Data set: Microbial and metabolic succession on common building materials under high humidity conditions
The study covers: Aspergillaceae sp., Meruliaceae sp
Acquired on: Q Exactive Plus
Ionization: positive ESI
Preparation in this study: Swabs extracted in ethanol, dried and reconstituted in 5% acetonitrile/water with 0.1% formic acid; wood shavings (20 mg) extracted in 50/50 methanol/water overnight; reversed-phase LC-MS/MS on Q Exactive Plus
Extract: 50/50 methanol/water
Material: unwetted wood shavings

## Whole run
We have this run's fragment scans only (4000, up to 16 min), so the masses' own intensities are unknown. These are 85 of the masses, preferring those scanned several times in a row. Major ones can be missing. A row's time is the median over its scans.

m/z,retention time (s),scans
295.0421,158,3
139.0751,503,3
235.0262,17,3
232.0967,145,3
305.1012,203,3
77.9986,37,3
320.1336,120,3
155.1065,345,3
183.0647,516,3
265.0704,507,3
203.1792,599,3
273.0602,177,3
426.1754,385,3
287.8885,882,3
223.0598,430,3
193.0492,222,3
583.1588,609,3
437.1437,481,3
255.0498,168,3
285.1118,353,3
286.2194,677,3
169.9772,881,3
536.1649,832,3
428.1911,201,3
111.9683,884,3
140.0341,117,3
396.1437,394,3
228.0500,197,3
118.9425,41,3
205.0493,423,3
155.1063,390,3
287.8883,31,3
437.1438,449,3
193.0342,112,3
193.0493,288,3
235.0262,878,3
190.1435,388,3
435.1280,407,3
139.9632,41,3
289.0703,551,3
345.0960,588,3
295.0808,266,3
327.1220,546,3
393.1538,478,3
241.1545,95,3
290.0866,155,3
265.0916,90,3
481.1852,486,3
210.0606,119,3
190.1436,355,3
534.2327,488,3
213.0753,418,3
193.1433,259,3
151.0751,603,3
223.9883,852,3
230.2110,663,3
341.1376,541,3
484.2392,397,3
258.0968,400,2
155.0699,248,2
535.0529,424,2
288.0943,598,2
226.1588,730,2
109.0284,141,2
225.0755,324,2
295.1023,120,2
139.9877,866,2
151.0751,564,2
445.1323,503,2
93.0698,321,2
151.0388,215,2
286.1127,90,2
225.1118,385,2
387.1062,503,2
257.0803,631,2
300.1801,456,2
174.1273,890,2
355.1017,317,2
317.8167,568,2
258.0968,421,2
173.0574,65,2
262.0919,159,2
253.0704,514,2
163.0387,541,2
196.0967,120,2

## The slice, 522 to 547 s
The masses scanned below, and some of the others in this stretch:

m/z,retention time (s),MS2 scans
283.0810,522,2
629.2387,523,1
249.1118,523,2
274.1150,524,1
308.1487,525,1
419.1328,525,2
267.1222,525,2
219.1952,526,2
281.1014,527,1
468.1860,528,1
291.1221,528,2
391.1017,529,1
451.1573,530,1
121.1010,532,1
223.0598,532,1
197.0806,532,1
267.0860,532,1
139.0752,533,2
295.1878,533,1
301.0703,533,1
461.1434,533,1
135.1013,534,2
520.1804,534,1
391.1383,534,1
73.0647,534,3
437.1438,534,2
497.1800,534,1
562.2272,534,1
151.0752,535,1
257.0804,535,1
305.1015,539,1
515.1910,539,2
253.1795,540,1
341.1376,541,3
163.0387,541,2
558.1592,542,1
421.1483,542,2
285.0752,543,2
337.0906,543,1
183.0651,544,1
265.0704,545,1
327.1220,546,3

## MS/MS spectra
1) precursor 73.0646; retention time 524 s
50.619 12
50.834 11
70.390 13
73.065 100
Ion formula C4H9O+; adduct and structure open. A better scan would help confirm this.

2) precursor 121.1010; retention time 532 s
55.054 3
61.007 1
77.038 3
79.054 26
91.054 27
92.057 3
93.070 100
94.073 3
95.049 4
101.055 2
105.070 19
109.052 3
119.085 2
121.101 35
Ion formula C9H13+; adduct and structure open.
Peak assignments: 121.101 = precursor; 105.070 = C8H9+ (CH4 lost); 93.070 = C7H9+ (C2H4 lost); 91.054 = C7H7+ (C2H6 lost); 79.054 = C6H7+ (C3H6 lost)

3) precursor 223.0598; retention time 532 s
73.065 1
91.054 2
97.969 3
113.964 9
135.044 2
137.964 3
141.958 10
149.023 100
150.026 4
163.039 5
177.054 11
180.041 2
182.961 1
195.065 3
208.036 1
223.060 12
Ion formula C11H11O5+; adduct and structure open.
Peak assignments: 223.060 = precursor; 177.054 = C10H9O3+ (CH2O2 lost); 163.039 = C9H7O3+ (C2H4O2 lost); 149.023 = C8H5O3+ (C3H6O2 lost)

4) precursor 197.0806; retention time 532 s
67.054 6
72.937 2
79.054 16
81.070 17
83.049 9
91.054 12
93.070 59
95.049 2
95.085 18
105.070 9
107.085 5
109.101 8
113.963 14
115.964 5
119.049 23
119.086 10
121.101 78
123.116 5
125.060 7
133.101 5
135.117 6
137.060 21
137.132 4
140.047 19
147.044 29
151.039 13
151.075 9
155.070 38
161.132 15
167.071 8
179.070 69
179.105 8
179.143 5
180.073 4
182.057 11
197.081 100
Ion C10H13O4+, likely [M+H]+ of C10H12O4; structure open.
Ranked candidates for C10H12O4 [M+H]+: Xanthoxylin, COc1cc(O)c(C(C)=O)c(OC)c1: 27%; 1-(4-hydroxy-2,5-dimethoxyphenyl)ethanone, COc1cc(C(C)=O)c(OC)cc1O: 5%; not listed: 68%
Peak assignments: 197.081 = precursor; 182.057 = C9H10O4+•; 179.070 = C10H11O3+ (H2O lost); 167.071 = C9H11O3+ (CH2O lost); 155.070 = C8H11O3+ (C2H2O lost); 151.075 = C9H11O2+ (CH2O2 lost); 151.039 = C8H7O3+ (C2H6O lost); 147.044 = C9H7O2+; 140.047 = C7H8O3+•; 137.060 = C8H9O2+ (C2H4O2 lost); 125.060 = C7H9O2+ (C3H4O2 lost); 119.086 = C9H11+ (CH2O4 lost); 119.049 = C8H7O+ (C2H6O3 lost); 109.101 = C8H13+ (C2O4 lost); 107.085 = C8H11+ (C2H2O4 lost); 105.070 = C8H9+ (C2H4O4 lost); 95.085 = C7H11+; 93.070 = C7H9+; 91.054 = C7H7+; 83.049 = C5H7O+; 81.070 = C6H9+; 79.054 = C6H7+; 67.054 = C5H7+

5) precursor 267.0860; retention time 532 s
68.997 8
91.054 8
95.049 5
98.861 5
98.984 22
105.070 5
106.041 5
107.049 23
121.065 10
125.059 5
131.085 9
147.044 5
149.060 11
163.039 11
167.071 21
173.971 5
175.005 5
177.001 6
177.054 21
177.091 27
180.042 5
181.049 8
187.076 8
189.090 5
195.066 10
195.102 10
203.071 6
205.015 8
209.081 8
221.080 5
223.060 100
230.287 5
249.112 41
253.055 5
Ion C13H15O6+, likely [M+H]+ of C13H14O6; structure open.
Peak assignments: 223.060 = C11H11O5+ (C2H4O lost); 221.080 = C12H13O4+ (CH2O2 lost); 209.081 = C11H13O4+ (C2H2O2 lost); 203.071 = C12H11O3+ (CH2O2 + H2O lost); 195.102 = C11H15O3+ (C2O3 lost); 195.066 = C10H11O4+ (C3H4O2 lost); 189.090 = C12H13O2+ (CH2O4 lost); 187.076 = C12H11O2+ (CH4O4 lost); 181.049 = C9H9O4+ (C4H6O2 lost); 177.091 = C11H13O2+ (C2H2O4 lost); 177.054 = C10H9O3+ (C3H6O3 lost); 167.071 = C9H11O3+; 163.039 = C9H7O3+; 149.060 = C9H9O2+; 147.044 = C9H7O2+; 131.085 = C10H11+; 125.059 = C7H9O2+; 121.065 = C8H9O+; 107.049 = C7H7O+; 105.070 = C8H9+; 95.049 = C6H7O+; 91.054 = C7H7+; 68.997 = C3HO2+

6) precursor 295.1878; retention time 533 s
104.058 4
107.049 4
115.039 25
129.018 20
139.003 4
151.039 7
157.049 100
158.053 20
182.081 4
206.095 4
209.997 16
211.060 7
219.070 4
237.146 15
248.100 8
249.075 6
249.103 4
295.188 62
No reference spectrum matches. No formula scored well. By mass alone: 115.039 C5H7O3+.

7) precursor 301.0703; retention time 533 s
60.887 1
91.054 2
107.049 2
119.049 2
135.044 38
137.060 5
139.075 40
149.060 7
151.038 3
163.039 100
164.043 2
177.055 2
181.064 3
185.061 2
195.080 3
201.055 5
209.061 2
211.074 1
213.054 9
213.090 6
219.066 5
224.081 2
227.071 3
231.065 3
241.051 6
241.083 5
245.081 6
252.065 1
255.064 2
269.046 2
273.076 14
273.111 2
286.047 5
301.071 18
Ion formula C16H13O6+; adduct and structure open.
Peak assignments: 301.071 = precursor; 273.076 = C15H13O5+ (CO lost); 245.081 = C14H13O4+ (C2O2 lost); 219.066 = C12H11O4+ (C4H2O2 lost); 213.090 = C14H13O2+ (C2O4 lost); 213.054 = C13H9O3+ (C3H4O3 lost); 201.055 = C12H9O3+; 163.039 = C9H7O3+; 149.060 = C9H9O2+; 137.060 = C8H9O2+; 135.044 = C8H7O2+

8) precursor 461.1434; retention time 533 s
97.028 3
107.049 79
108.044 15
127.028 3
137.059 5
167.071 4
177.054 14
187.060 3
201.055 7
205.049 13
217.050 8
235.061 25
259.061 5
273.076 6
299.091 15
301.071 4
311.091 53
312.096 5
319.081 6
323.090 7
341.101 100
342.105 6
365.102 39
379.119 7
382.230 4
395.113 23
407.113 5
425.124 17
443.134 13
Ion C23H25O10+, likely [M+H]+ of C23H24O10; structure open.
Peak assignments: 443.134 = C23H23O9+ (H2O lost); 425.124 = C23H21O8+ (2 H2O lost); 407.113 = C23H19O7+ (3 H2O lost); 395.113 = C22H19O7+; 379.119 = C22H19O6+; 365.102 = C21H17O6+; 341.101 = C19H17O6+; 323.090 = C19H15O5+; 319.081 = C16H15O7+; 311.091 = C18H15O5+; 301.071 = C16H13O6+; 299.091 = C17H15O5+; 273.076 = C15H13O5+; 259.061 = C14H11O5+; 235.061 = C12H11O5+; 217.050 = C12H9O4+; 205.049 = C11H9O4+; 201.055 = C12H9O3+; 177.054 = C10H9O3+; 137.059 = C8H9O2+; 107.049 = C7H7O+

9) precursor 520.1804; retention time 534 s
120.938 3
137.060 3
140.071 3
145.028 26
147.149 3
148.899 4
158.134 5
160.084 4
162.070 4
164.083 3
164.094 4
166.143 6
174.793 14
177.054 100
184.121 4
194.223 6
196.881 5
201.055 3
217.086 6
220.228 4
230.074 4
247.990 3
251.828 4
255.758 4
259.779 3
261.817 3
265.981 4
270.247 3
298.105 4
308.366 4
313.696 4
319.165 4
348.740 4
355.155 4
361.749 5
Best ion formula, uncertain: C25H30NO11+.
Peak assignments: 355.155 = C21H23O5+; 217.086 = C13H13O3+; 177.054 = C10H9O3+; 145.028 = C9H5O2+

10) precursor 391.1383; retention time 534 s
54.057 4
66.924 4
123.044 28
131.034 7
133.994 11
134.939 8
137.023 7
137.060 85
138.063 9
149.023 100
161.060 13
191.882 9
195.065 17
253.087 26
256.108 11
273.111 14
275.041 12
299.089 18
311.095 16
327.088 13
Best ion formula, uncertain: C20H23O8+.
Ranked candidates for C20H22O8 [M+H]+: COc1cc(C2Oc3c(OC)cc(C(=O)C(O)CO)cc3C2CO)ccc1O: 11%; not listed: 89%
Peak assignments: 273.111 = C16H17O4+; 256.108 = C16H16O3+•; 195.065 = C10H11O4+; 161.060 = C10H9O2+; 149.023 = C8H5O3+; 137.060 = C8H9O2+; 137.023 = C7H5O3+; 131.034 = C5H7O4+; 123.044 = C7H7O2+

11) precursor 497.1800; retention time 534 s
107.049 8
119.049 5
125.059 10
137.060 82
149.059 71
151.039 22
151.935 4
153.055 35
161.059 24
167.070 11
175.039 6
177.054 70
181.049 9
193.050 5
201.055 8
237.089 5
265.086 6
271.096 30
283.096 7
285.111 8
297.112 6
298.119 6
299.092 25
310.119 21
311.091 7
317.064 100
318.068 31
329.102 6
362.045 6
Ion C27H29O9+, likely [M+H]+ of C27H28O9; structure open.
Peak assignments: 329.102 = C18H17O6+; 317.064 = C16H13O7+; 311.091 = C18H15O5+; 310.119 = C19H18O4+•; 299.092 = C17H15O5+; 297.112 = C18H17O4+; 285.111 = C17H17O4+; 283.096 = C17H15O4+; 271.096 = C16H15O4+; 265.086 = C17H13O3+; 201.055 = C12H9O3+; 193.050 = C10H9O4+; 181.049 = C9H9O4+; 177.054 = C10H9O3+; 175.039 = C10H7O3+; 167.070 = C9H11O3+; 161.059 = C10H9O2+; 153.055 = C8H9O3+; 151.039 = C8H7O3+; 149.059 = C9H9O2+; 137.060 = C8H9O2+; 125.059 = C7H9O2+; 119.049 = C8H7O+; 107.049 = C7H7O+

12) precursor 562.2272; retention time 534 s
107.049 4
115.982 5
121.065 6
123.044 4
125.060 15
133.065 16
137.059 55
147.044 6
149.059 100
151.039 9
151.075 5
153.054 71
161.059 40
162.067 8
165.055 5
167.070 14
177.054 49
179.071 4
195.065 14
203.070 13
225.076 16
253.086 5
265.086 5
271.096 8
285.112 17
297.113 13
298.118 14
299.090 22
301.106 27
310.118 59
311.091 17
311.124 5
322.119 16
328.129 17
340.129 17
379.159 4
Ion C28H36NO11+, likely [M+NH4]+ of C28H32O11; structure open.
Peak assignments: 379.159 = C16H27O10+; 340.129 = C20H20O5+•; 328.129 = C19H20O5+•; 322.119 = C20H18O4+•; 311.091 = C18H15O5+; 310.118 = C19H18O4+•; 301.106 = C17H17O5+; 299.090 = C17H15O5+; 298.118 = C18H18O4+•; 297.113 = C18H17O4+; 285.112 = C17H17O4+; 271.096 = C16H15O4+; 265.086 = C17H13O3+; 253.086 = C16H13O3+; 225.076 = C11H13O5+; 203.070 = C12H11O3+; 195.065 = C10H11O4+; 179.071 = C10H11O3+; 177.054 = C10H9O3+; 167.070 = C9H11O3+; 165.055 = C9H9O3+; 161.059 = C10H9O2+; 153.054 = C8H9O3+; 151.075 = C9H11O2+; 151.039 = C8H7O3+; 149.059 = C9H9O2+; 147.044 = C9H7O2+; 137.059 = C8H9O2+; 133.065 = C9H9O+; 125.060 = C7H9O2+; 123.044 = C7H7O2+; 121.065 = C8H9O+

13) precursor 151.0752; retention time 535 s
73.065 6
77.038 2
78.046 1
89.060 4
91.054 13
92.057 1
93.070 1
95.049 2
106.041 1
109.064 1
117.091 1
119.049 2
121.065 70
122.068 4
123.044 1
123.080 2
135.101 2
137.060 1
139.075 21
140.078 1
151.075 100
Ion formula C9H11O2+; adduct and structure open.
Peak assignments: 151.075 = precursor; 121.065 = C8H9O+ (CH2O lost); 91.054 = C7H7+ (C2H4O2 lost)

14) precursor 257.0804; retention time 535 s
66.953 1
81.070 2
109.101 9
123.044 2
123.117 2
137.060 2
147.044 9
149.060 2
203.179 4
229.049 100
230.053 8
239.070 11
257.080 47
Ion formula C15H13O4+; adduct and structure open.
Peak assignments: 257.080 = precursor; 239.070 = C15H11O3+ (H2O lost); 229.049 = C13H9O4+ (C2H4 lost); 147.044 = C9H7O2+

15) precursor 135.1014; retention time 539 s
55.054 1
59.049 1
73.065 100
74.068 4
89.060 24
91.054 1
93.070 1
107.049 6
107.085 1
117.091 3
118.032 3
[M+H]+ of C6H14O3, probably 2-(2-Ethoxyethoxy)ethanol, CCOCCOCCO. Likely class: Organooxygen compounds.
Ranked candidates for C6H14O3 [M+H]+: 2-(2-Ethoxyethoxy)ethanol, CCOCCOCCO: 80%; not listed: 20%
Peak assignments: 89.060 = C4H9O2+ (C2H6O lost); 73.065 = C4H9O+ (piece *CCOCC)

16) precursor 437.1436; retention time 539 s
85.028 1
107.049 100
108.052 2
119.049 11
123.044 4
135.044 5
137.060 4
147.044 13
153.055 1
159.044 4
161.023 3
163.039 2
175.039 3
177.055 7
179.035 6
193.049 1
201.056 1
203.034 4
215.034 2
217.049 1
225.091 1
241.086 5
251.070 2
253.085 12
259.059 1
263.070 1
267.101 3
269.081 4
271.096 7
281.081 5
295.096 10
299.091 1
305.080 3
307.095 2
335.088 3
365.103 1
Ion C21H25O10+, likely [M+H]+ of C21H24O10; structure open. Likely class: Linear 1,3-diarylpropanoids.
Peak assignments: 295.096 = C18H15O4+; 271.096 = C16H15O4+; 269.081 = C16H13O4+; 253.085 = C16H13O3+; 241.086 = C15H13O3+; 203.034 = C11H7O4+; 179.035 = C9H7O4+; 177.055 = C10H9O3+; 147.044 = C9H7O2+; 137.060 = C8H9O2+; 135.044 = C8H7O2+; 119.049 = C8H7O+; 107.049 = C7H7O+

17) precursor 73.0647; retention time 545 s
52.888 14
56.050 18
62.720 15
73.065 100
Ion formula C4H9O+; adduct and structure open. A better scan would help confirm this.

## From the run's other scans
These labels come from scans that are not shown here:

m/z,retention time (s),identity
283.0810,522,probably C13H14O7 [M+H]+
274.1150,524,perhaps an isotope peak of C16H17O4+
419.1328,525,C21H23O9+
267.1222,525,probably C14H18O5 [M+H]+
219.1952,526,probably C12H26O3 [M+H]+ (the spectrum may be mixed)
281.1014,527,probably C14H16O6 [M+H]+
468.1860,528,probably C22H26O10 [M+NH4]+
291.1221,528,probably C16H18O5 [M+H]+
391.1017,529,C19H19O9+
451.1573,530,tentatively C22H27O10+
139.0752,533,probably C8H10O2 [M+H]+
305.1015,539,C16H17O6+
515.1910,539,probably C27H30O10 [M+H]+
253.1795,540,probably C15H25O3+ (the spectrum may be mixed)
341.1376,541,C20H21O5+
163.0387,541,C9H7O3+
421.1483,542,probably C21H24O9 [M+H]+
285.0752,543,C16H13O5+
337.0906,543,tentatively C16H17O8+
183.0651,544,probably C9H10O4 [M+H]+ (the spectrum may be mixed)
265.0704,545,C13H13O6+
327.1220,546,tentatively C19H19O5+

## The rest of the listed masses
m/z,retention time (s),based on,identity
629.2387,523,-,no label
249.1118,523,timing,probably [M+H-H2O]+ of the molecule that gives 267.1222 (C14H18O5)
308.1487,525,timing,probably [M+NH4]+ of the molecule that gives 291.1221 (C16H18O5)
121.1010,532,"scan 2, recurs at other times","C9H13+ (perhaps background, or a peak's tail)"
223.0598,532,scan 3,C11H11O5+
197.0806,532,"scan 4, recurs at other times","probably C10H12O4 [M+H]+ (perhaps background, or a peak's tail)"
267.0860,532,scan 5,probably C13H14O6 [M+H]+
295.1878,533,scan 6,no label
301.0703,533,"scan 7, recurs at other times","C16H13O6+ (perhaps background, or a peak's tail)"
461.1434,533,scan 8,probably C23H24O10 [M+H]+
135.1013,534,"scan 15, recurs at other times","likely 2-(2-Ethoxyethoxy)ethanol, C6H14O3 [M+H]+, usually a lab contaminant (perhaps background, or a peak's tail)"
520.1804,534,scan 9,tentatively C25H30NO11+
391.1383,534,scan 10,tentatively C20H23O8+
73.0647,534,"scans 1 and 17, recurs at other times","probably C4H9O+ (perhaps background, or a peak's tail)"
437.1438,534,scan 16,probably C21H24O10 [M+H]+
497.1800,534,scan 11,probably C27H28O9 [M+H]+
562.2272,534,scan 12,probably C28H32O11 [M+NH4]+
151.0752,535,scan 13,C9H11O2+
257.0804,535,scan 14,C15H13O4+
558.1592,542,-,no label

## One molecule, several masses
- At 525 s, 2 masses probably come from one molecule, C14H18O5: 267.1222 [M+H]+ and 249.1118 [M+H-H2O]+.
- At 528 s, 2 masses probably come from one molecule, C16H18O5: 291.1221 [M+H]+ and 308.1487 [M+NH4]+.